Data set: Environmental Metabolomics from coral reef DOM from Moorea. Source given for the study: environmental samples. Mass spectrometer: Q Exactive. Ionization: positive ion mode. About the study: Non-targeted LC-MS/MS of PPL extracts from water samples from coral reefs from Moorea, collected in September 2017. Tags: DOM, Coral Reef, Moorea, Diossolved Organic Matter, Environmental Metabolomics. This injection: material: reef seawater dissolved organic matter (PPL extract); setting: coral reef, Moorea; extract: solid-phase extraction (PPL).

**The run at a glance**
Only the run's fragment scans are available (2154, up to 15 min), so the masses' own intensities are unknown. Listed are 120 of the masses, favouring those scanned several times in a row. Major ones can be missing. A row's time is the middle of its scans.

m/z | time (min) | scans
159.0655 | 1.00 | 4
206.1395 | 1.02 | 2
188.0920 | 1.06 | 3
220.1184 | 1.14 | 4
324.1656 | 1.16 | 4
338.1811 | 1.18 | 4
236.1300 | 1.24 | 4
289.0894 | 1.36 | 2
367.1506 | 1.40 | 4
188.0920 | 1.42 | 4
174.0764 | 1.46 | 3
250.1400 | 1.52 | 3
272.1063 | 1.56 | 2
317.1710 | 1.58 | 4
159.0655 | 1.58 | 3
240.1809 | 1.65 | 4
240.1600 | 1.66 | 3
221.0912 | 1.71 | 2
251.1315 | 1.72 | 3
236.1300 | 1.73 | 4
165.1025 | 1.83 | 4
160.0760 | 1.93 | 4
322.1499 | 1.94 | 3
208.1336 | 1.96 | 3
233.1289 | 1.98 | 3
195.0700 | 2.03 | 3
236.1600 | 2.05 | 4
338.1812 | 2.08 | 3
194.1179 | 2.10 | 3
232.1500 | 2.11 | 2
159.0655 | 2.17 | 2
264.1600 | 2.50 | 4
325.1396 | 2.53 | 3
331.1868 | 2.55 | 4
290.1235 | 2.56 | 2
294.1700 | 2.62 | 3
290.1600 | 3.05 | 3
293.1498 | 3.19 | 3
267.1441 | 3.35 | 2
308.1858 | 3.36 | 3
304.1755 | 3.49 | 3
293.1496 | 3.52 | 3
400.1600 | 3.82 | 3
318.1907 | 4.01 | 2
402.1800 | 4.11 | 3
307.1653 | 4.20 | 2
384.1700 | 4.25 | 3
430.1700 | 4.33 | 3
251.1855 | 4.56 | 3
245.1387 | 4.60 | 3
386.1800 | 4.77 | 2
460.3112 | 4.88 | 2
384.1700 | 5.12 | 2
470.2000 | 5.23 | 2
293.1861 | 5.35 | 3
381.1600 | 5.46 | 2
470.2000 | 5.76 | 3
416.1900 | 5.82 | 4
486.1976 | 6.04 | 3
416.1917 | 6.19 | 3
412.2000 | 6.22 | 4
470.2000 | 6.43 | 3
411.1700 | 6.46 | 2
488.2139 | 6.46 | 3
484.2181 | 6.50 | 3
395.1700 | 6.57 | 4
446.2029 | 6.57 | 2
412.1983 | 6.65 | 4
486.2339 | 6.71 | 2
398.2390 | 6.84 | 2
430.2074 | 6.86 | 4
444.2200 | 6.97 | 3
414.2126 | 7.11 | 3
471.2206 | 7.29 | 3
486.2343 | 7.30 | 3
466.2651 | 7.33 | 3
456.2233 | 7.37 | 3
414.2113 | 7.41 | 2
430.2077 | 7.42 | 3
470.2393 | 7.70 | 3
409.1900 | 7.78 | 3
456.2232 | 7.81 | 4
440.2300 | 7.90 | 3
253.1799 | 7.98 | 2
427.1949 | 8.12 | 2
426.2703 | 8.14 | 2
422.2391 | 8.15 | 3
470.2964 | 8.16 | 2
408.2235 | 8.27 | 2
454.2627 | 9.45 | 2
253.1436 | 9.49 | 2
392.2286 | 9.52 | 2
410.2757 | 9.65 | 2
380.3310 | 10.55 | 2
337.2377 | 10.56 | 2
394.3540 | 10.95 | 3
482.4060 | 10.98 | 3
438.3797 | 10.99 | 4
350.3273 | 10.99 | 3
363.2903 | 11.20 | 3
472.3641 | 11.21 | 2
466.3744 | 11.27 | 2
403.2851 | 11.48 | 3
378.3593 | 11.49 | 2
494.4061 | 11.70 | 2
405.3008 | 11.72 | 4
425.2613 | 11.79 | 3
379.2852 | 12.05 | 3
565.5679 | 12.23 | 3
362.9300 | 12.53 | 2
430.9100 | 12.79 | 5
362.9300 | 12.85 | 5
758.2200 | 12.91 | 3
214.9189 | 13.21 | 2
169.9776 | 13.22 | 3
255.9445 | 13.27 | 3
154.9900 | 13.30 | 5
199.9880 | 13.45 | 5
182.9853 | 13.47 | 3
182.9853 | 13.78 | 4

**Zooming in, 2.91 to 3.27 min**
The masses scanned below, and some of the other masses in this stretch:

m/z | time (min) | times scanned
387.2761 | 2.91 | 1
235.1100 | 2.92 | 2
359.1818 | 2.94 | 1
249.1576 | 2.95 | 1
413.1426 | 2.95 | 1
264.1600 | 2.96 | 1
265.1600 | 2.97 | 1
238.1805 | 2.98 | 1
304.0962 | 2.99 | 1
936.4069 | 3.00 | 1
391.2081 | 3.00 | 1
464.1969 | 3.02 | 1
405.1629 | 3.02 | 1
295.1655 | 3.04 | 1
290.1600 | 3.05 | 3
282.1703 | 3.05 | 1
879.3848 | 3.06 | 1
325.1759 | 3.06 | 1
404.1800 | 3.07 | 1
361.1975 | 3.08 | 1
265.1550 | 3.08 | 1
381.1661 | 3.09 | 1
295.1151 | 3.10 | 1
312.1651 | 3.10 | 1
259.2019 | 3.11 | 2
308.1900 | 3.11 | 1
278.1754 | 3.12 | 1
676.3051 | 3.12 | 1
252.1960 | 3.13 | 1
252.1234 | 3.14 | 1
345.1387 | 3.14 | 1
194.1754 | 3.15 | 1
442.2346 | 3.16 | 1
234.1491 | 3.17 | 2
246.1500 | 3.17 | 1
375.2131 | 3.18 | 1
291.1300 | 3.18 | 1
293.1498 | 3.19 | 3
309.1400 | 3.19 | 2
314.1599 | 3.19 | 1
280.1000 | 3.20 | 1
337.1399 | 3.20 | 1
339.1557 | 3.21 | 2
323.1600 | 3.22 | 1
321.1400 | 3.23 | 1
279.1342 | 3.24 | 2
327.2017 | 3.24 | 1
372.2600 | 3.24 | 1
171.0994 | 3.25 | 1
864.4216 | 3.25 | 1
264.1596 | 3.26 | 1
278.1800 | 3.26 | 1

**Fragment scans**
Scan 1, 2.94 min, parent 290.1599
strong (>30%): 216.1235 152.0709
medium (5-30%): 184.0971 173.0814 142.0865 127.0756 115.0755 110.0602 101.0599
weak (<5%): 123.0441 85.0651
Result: Tentative composition C13H24NO6+. Confidence 0.64.
Annotated peaks:
- 216.1235 = C10H18NO4+ loss of C3H6O2
- 184.0971 = C9H14NO3+
- 173.0814 = C8H13O4+
- 152.0709 = C8H10NO2+
- 142.0865 = C7H12NO2+
- 127.0756 = C7H11O2+
- 123.0441 = C7H7O2+
- 115.0755 = C6H11O2+
- 110.0602 = C6H8NO+
- 101.0599 = C5H9O2+
- 85.0651 = C5H9O+

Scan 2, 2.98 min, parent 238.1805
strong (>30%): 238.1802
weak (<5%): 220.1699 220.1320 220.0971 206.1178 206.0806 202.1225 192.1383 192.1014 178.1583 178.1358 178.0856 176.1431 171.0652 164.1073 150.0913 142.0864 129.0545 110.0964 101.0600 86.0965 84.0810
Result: Composition C14H24NO2+; not identified further. Another ion of the same compound would help confirm this.

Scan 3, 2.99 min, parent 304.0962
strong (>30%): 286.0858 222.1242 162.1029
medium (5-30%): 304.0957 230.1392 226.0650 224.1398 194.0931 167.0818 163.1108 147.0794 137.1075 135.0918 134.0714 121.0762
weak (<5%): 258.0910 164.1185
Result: Tentative composition C11H18N3O5S+. Confidence 0.53.
Annotated peaks:
- 304.0957 = precursor
- 286.0858 = C11H16N3O4S+ loss of H2O
- 258.0910 = C10H16N3O3S+ loss of CH2O2
- 226.0650 = C9H12N3O2S+ loss of C2H6O3
- 224.1398 = C11H18N3O2+ loss of SO3
- 222.1242 = C11H16N3O2+ loss of H2O3S
- 194.0931 = C9H12N3O2+
- 167.0818 = C8H11N2O2+
- 164.1185 = C9H14N3+
- 162.1029 = C9H12N3+
- 137.1075 = C8H13N2+
- 135.0918 = C8H11N2+
- 134.0714 = C7H8N3+
- 121.0762 = C7H9N2+

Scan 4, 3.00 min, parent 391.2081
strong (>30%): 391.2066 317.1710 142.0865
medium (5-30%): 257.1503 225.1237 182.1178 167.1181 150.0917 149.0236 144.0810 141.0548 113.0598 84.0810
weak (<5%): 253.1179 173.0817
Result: Tentative composition C17H31N2O8+. Another ion of the same compound would help confirm this. Confidence 0.81.
Annotated peaks:
- 391.2066 = precursor
- 317.1710 = C14H25N2O6+ loss of C3H6O2
- 257.1503 = C12H21N2O4+
- 225.1237 = C11H17N2O3+
- 182.1178 = C10H16NO2+
- 173.0817 = C8H13O4+
- 167.1181 = C9H15N2O+
- 150.0917 = C9H12NO+
- 149.0236 = C8H5O3+
- 144.0810 = C10H10N+
- 142.0865 = C7H12NO2+
- 141.0548 = C7H9O3+
- 113.0598 = C6H9O2+
- 84.0810 = C5H10N+

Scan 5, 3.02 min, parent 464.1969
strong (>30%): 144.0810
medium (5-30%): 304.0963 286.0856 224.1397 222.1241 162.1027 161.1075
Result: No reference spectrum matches. Tentative formulas, best first: C21H30N5O5S+, score 0.59. If right, neutral C21H29N5O5S, [M+H]+. Assuming C21H30N5O5S+: fragments: 286.0856 C11H16N3O4S+, 224.1397 C11H18N3O2+, 222.1241 C11H16N3O2+, 162.1027 C9H12N3+, 161.1075 C10H13N2+, 144.0810 C10H10N+.

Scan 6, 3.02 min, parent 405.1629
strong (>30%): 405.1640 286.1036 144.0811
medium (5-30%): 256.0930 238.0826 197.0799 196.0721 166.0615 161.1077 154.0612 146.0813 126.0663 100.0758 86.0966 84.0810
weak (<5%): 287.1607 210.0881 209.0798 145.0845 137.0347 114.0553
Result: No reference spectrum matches. Tentative formulas, best first: C15H25N4O9+, score 0.22. By mass alone: 161.1077 C10H13N2+, 154.0612 C6H8N3O2+, 146.0813 C6H12NO3+, 144.0811 C10H10N+, 126.0663 C5H8N3O+, 100.0758 C5H10NO+, 86.0966 C5H12N+, 84.0810 C5H10N+.

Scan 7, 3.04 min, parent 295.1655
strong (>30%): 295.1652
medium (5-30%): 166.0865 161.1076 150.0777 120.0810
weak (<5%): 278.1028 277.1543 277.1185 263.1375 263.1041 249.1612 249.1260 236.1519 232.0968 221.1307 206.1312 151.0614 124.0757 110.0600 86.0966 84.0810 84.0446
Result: Tentative composition C15H23N2O4+. Confidence 0.88.
Annotated peaks:
- 295.1652 = precursor
- 277.1543 = C15H21N2O3+ loss of H2O
- 232.0968 = C13H14NO3+
- 166.0865 = C9H12NO2+
- 161.1076 = C10H13N2+
- 124.0757 = C7H10NO+
- 120.0810 = C8H10N+
- 110.0600 = C6H8NO+
- 86.0966 = C5H12N+
- 84.0810 = C5H10N+
- 84.0446 = C4H6NO+

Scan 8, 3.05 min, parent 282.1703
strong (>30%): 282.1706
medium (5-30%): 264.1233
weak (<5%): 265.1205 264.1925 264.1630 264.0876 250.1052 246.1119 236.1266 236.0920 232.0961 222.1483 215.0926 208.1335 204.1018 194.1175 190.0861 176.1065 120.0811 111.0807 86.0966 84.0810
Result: Tentative composition C15H24NO4+.

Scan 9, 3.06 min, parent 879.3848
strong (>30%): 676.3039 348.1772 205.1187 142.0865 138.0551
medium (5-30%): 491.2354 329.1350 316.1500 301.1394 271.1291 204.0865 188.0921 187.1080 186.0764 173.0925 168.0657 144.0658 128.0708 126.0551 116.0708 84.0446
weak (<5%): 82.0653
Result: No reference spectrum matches. Formula: undetermined. Mass differences fit C8H13NO5 to 676.3039. By mass alone: 173.0925 C7H13N2O3+, 168.0657 C8H10NO3+, 144.0658 C6H10NO3+, 142.0865 C7H12NO2+, 138.0551 C7H8NO2+, 128.0708 C6H10NO2+, 126.0551 C6H8NO2+, 116.0708 C5H10NO2+, 84.0446 C4H6NO+.

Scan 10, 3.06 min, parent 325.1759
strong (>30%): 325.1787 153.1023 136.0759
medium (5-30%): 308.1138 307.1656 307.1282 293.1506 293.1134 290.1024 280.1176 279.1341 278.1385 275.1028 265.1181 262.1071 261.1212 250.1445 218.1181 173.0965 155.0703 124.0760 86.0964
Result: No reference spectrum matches. Formula: undetermined. Mass differences fit H2O to 307.1656, CH4O to 293.1506, C2H7N to 280.1176, C2H6O to 279.1341. By mass alone: 155.0703 C8H11O3+, 153.1023 C8H13N2O+, 136.0759 C8H10NO+, 124.0760 C7H10NO+, 86.0964 C5H12N+. Possible markers: 136.0759 (tyrosine immonium).

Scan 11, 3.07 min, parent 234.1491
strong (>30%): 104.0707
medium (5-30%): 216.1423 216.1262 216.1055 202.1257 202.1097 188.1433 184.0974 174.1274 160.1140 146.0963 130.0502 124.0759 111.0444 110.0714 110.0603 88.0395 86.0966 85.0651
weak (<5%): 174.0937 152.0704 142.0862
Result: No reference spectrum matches. Tentative formulas, best first: C14H20NO2+, score 0.83. If right, neutral C14H19NO2, [M+H]+. Assuming C14H20NO2+: fragment formulas: 188.1433 C13H18N+, 174.1274 C12H16N+, 152.0704 C8H10NO2+, 146.0963 C10H12N+, 142.0862 C7H12NO2+, 124.0759 C7H10NO+, 111.0444 C6H7O2+, 110.0603 C6H8NO+, 104.0707 C4H10NO2+, 88.0395 C3H6NO2+, 86.0966 C5H12N+, 85.0651 C5H9O+. Mass differences fit C2H4O2 to 174.1274.

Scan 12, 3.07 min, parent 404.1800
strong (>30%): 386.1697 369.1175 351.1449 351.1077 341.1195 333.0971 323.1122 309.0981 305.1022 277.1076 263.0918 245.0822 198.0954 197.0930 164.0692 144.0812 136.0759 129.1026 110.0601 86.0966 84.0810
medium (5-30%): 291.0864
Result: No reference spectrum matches. Formula: undetermined. Mass differences fit H2O to 386.1697. By mass alone: 144.0812 C10H10N+, 136.0759 C8H10NO+, 129.1026 C6H13N2O+, 110.0601 C6H8NO+, 86.0966 C5H12N+, 84.0810 C5H10N+. Possible markers: 136.0759 (tyrosine immonium), 86.0966 (leucine or isoleucine immonium), 84.0810 (lysine or pipecolate immonium).

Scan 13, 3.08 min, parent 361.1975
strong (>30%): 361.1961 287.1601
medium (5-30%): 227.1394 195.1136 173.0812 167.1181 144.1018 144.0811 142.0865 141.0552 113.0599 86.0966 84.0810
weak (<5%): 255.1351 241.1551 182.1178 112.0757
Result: Tentative composition C16H29N2O7+. Confidence 0.74.
Annotated peaks:
- 361.1961 = precursor
- 287.1601 = C13H23N2O5+ loss of C3H6O2
- 255.1351 = C12H19N2O4+
- 241.1551 = C12H21N2O3+
- 227.1394 = C11H19N2O3+
- 195.1136 = C10H15N2O2+
- 182.1178 = C10H16NO2+
- 173.0812 = C8H13O4+
- 167.1181 = C9H15N2O+
- 144.1018 = C7H14NO2+
- 144.0811 = C10H10N+
- 142.0865 = C7H12NO2+
- 141.0552 = C7H9O3+
- 113.0599 = C6H9O2+
- 112.0757 = C6H10NO+
- 86.0966 = C5H12N+
- 84.0810 = C5H10N+

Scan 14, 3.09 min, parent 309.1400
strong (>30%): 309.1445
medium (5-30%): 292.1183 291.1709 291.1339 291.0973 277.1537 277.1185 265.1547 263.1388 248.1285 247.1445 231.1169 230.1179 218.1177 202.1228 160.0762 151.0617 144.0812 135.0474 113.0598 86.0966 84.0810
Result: Reads as calcium adduct ion (CaC10H27N3O3S+). Confidence 0.53.

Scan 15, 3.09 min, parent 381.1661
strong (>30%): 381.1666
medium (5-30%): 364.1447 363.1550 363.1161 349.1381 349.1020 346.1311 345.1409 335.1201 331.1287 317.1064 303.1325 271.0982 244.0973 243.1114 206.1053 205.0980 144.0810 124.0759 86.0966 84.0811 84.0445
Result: Tentative composition C18H25N2O7+. Confidence 0.51.
Annotated peaks:
- 381.1666 = precursor
- 363.1550 = C18H23N2O6+ loss of H2O
- 331.1287 = C17H19N2O5+
- 303.1325 = C13H21NO7+•
- 244.0973 = C14H14NO3+
- 243.1114 = C11H17NO5+•
- 206.1053 = C11H14N2O2+•
- 205.0980 = C11H13N2O2+
- 144.0810 = C10H10N+
- 124.0759 = C7H10NO+
- 86.0966 = C5H12N+
- 84.0811 = C5H10N+
- 84.0445 = C4H6NO+

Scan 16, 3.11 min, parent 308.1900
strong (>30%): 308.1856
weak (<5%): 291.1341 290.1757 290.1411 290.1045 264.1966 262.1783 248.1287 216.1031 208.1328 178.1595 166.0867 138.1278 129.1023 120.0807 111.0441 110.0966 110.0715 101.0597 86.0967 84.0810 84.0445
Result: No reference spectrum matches. Formula: undetermined. By mass alone: 138.1278 C9H16N+, 120.0807 C8H10N+, 110.0966 C7H12N+, 110.0715 C5H8N3+, 101.0597 C5H9O2+, 86.0967 C5H12N+, 84.0810 C5H10N+, 84.0445 C4H6NO+. Possible markers: 120.0807 (phenylalanine immonium), 110.0715 (histidine immonium), 86.0967 (leucine or isoleucine immonium).

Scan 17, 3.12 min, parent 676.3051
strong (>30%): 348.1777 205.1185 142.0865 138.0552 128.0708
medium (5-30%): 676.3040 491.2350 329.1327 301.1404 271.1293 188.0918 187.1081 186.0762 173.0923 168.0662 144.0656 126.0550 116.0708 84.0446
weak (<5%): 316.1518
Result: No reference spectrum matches. Formula: undetermined. By mass alone: 173.0923 C7H13N2O3+, 168.0662 C8H10NO3+, 144.0656 C6H10NO3+, 142.0865 C7H12NO2+, 138.0552 C7H8NO2+, 128.0708 C6H10NO2+, 126.0550 C6H8NO2+, 116.0708 C5H10NO2+, 84.0446 C4H6NO+.

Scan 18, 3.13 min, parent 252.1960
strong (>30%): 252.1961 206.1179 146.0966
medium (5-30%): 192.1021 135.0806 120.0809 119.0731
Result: Composition C15H26NO2+; not identified further. This scan alone may not settle the call. Much of the strong signal is not assigned to this ion.

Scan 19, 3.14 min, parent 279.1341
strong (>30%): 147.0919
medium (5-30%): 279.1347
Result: [M+H]+ of C14H18N2O4, probably alpha-ribazole, Cc1cc2ncn(C3OC(CO)C(O)C3O)c2cc1C. Confidence 0.79. Class: Nucleoside and nucleotide analogues.
Possible structures for C14H18N2O4 [M+H]+ (probability):
- alpha-ribazole, Cc1cc2ncn(C3OC(CO)C(O)C3O)c2cc1C: 79%
- something else: 21%
Annotated peaks:
- 279.1347 = precursor
- 147.0919 = C9H11N2+

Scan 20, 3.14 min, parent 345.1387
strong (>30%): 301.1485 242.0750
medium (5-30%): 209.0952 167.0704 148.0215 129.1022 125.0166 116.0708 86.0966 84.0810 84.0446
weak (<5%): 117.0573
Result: Tentative composition C17H21N4O2S+. Confidence 0.69.
Possible structures for C17H21N4O2S [M]+ (probability):
- C[N+](C)(C)C(Cc1cnc(Sc2c[nH]c3ccccc23)[nH]1)C(=O)O (in silico): 15%
- something else: 85%
Annotated peaks:
- 301.1485 = C16H21N4S+ loss of CO2
- 242.0750 = C13H12N3S+
- 209.0952 = C13H11N3+•
- 148.0215 = C8H6NS+
- 129.1022 = C6H13N2O+
- 125.0166 = C5H5N2S+
- 116.0708 = C5H10NO2+
- 86.0966 = C5H12N+
- 84.0810 = C5H10N+
- 84.0446 = C4H6NO+

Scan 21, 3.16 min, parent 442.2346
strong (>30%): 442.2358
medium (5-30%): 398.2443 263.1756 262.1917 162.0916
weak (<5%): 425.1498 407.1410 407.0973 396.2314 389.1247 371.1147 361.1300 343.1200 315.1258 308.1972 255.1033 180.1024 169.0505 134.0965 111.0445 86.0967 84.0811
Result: Tentative composition C24H32N3O5+. Confidence 0.82.
Annotated peaks:
- 442.2358 = precursor
- 398.2443 = C23H32N3O3+ loss of CO2
- 315.1258 = C21H17NO2+•
- 308.1972 = C16H26N3O3+
- 263.1756 = C15H23N2O2+
- 262.1917 = C15H24N3O+
- 180.1024 = C10H14NO2+
- 169.0505 = C8H9O4+
- 162.0916 = C10H12NO+
- 134.0965 = C9H12N+
- 111.0445 = C6H7O2+
- 86.0967 = C5H12N+
- 84.0811 = C5H10N+

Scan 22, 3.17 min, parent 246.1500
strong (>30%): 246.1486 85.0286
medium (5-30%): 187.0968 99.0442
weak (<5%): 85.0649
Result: Tentative composition C15H20NO2+. Confidence 0.88.
Annotated peaks:
- 246.1486 = precursor
- 99.0442 = C5H7O2+
- 85.0649 = C5H9O+
- 85.0286 = C4H5O2+

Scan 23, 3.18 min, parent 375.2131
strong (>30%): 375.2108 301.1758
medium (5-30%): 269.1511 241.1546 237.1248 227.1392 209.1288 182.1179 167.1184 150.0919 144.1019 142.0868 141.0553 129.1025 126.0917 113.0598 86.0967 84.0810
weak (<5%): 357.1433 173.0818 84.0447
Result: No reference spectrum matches. Tentative formulas, best first: C17H31N2O7+, score 0.64. Assuming C17H31N2O7+: fragments: 301.1758 C14H25N2O5+, 241.1546 C12H21N2O3+, 227.1392 C11H19N2O3+, 209.1288 C11H17N2O2+, 182.1179 C10H16NO2+, 173.0818 C8H13O4+, 167.1184 C9H15N2O+, 150.0919 C9H12NO+, 144.1019 C7H14NO2+, 142.0868 C7H12NO2+, 141.0553 C7H9O3+, 129.1025 C6H13N2O+, 126.0917 C7H12NO+, 113.0598 C6H9O2+, 86.0967 C5H12N+, 84.0810 C5H10N+, 84.0447 C4H6NO+.

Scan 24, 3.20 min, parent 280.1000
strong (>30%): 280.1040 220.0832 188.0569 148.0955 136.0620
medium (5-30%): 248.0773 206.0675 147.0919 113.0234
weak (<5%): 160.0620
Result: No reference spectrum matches. Formula: undetermined. By mass alone: 136.0620 C5H6N5+, 113.0234 C5H5O3+. Possible markers: 136.0620 (protonated adenine).

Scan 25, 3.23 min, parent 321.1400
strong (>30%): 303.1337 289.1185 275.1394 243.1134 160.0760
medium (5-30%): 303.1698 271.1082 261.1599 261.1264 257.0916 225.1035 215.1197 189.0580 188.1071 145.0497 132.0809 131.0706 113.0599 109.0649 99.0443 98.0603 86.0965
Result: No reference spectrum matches. Formula: undetermined. By mass alone: 132.0809 C9H10N+, 113.0599 C6H9O2+, 109.0649 C7H9O+, 99.0443 C5H7O2+, 98.0603 C5H8NO+, 86.0965 C5H12N+.

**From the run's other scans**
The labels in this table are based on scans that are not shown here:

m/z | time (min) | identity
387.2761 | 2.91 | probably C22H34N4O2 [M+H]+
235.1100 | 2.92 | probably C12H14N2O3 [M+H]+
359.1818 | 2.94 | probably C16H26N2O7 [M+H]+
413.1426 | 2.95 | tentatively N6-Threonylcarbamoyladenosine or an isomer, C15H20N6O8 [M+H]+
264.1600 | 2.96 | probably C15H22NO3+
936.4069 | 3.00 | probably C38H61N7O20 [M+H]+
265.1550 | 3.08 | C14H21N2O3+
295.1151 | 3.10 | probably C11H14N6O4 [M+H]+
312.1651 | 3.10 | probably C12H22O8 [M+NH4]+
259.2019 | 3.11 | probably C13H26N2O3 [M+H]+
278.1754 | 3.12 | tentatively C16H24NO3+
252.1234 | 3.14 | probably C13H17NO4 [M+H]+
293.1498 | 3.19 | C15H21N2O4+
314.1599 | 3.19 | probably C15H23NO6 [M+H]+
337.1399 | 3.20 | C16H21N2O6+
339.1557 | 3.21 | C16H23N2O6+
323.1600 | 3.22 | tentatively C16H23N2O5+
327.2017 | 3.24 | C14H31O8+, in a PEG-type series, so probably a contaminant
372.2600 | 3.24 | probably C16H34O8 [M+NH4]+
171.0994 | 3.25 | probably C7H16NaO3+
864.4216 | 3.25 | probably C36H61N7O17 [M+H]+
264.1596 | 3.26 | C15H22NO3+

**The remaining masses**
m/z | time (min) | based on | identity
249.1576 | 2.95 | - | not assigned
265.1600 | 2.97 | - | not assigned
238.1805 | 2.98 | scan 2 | probably C14H24NO2+
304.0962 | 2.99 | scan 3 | tentatively C11H18N3O5S+
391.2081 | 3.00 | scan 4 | tentatively C17H31N2O8+
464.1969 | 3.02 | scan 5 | not assigned
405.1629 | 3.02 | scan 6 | not assigned
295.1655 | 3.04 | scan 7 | tentatively C15H23N2O4+
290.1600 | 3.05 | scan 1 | tentatively C13H24NO6+
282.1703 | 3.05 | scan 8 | tentatively C15H24NO4+
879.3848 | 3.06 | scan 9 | not assigned
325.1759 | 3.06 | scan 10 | not assigned
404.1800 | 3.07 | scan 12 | not assigned
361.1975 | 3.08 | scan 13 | tentatively C16H29N2O7+
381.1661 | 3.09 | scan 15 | tentatively C18H25N2O7+
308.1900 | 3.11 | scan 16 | not assigned
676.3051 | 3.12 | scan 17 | not assigned
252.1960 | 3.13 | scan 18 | probably C15H26NO2+ (the spectrum may be mixed)
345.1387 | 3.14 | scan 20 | tentatively C17H21N4O2S+
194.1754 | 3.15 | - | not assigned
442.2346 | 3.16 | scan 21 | tentatively C24H32N3O5+
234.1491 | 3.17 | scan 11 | not assigned
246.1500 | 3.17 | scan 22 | tentatively C15H20NO2+
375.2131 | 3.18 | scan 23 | not assigned
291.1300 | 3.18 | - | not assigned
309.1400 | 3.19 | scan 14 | probably a calcium adduct ion
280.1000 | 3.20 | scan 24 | not assigned
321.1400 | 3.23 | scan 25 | not assigned
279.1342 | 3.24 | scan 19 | likely alpha-ribazole, C14H18N2O4 [M+H]+
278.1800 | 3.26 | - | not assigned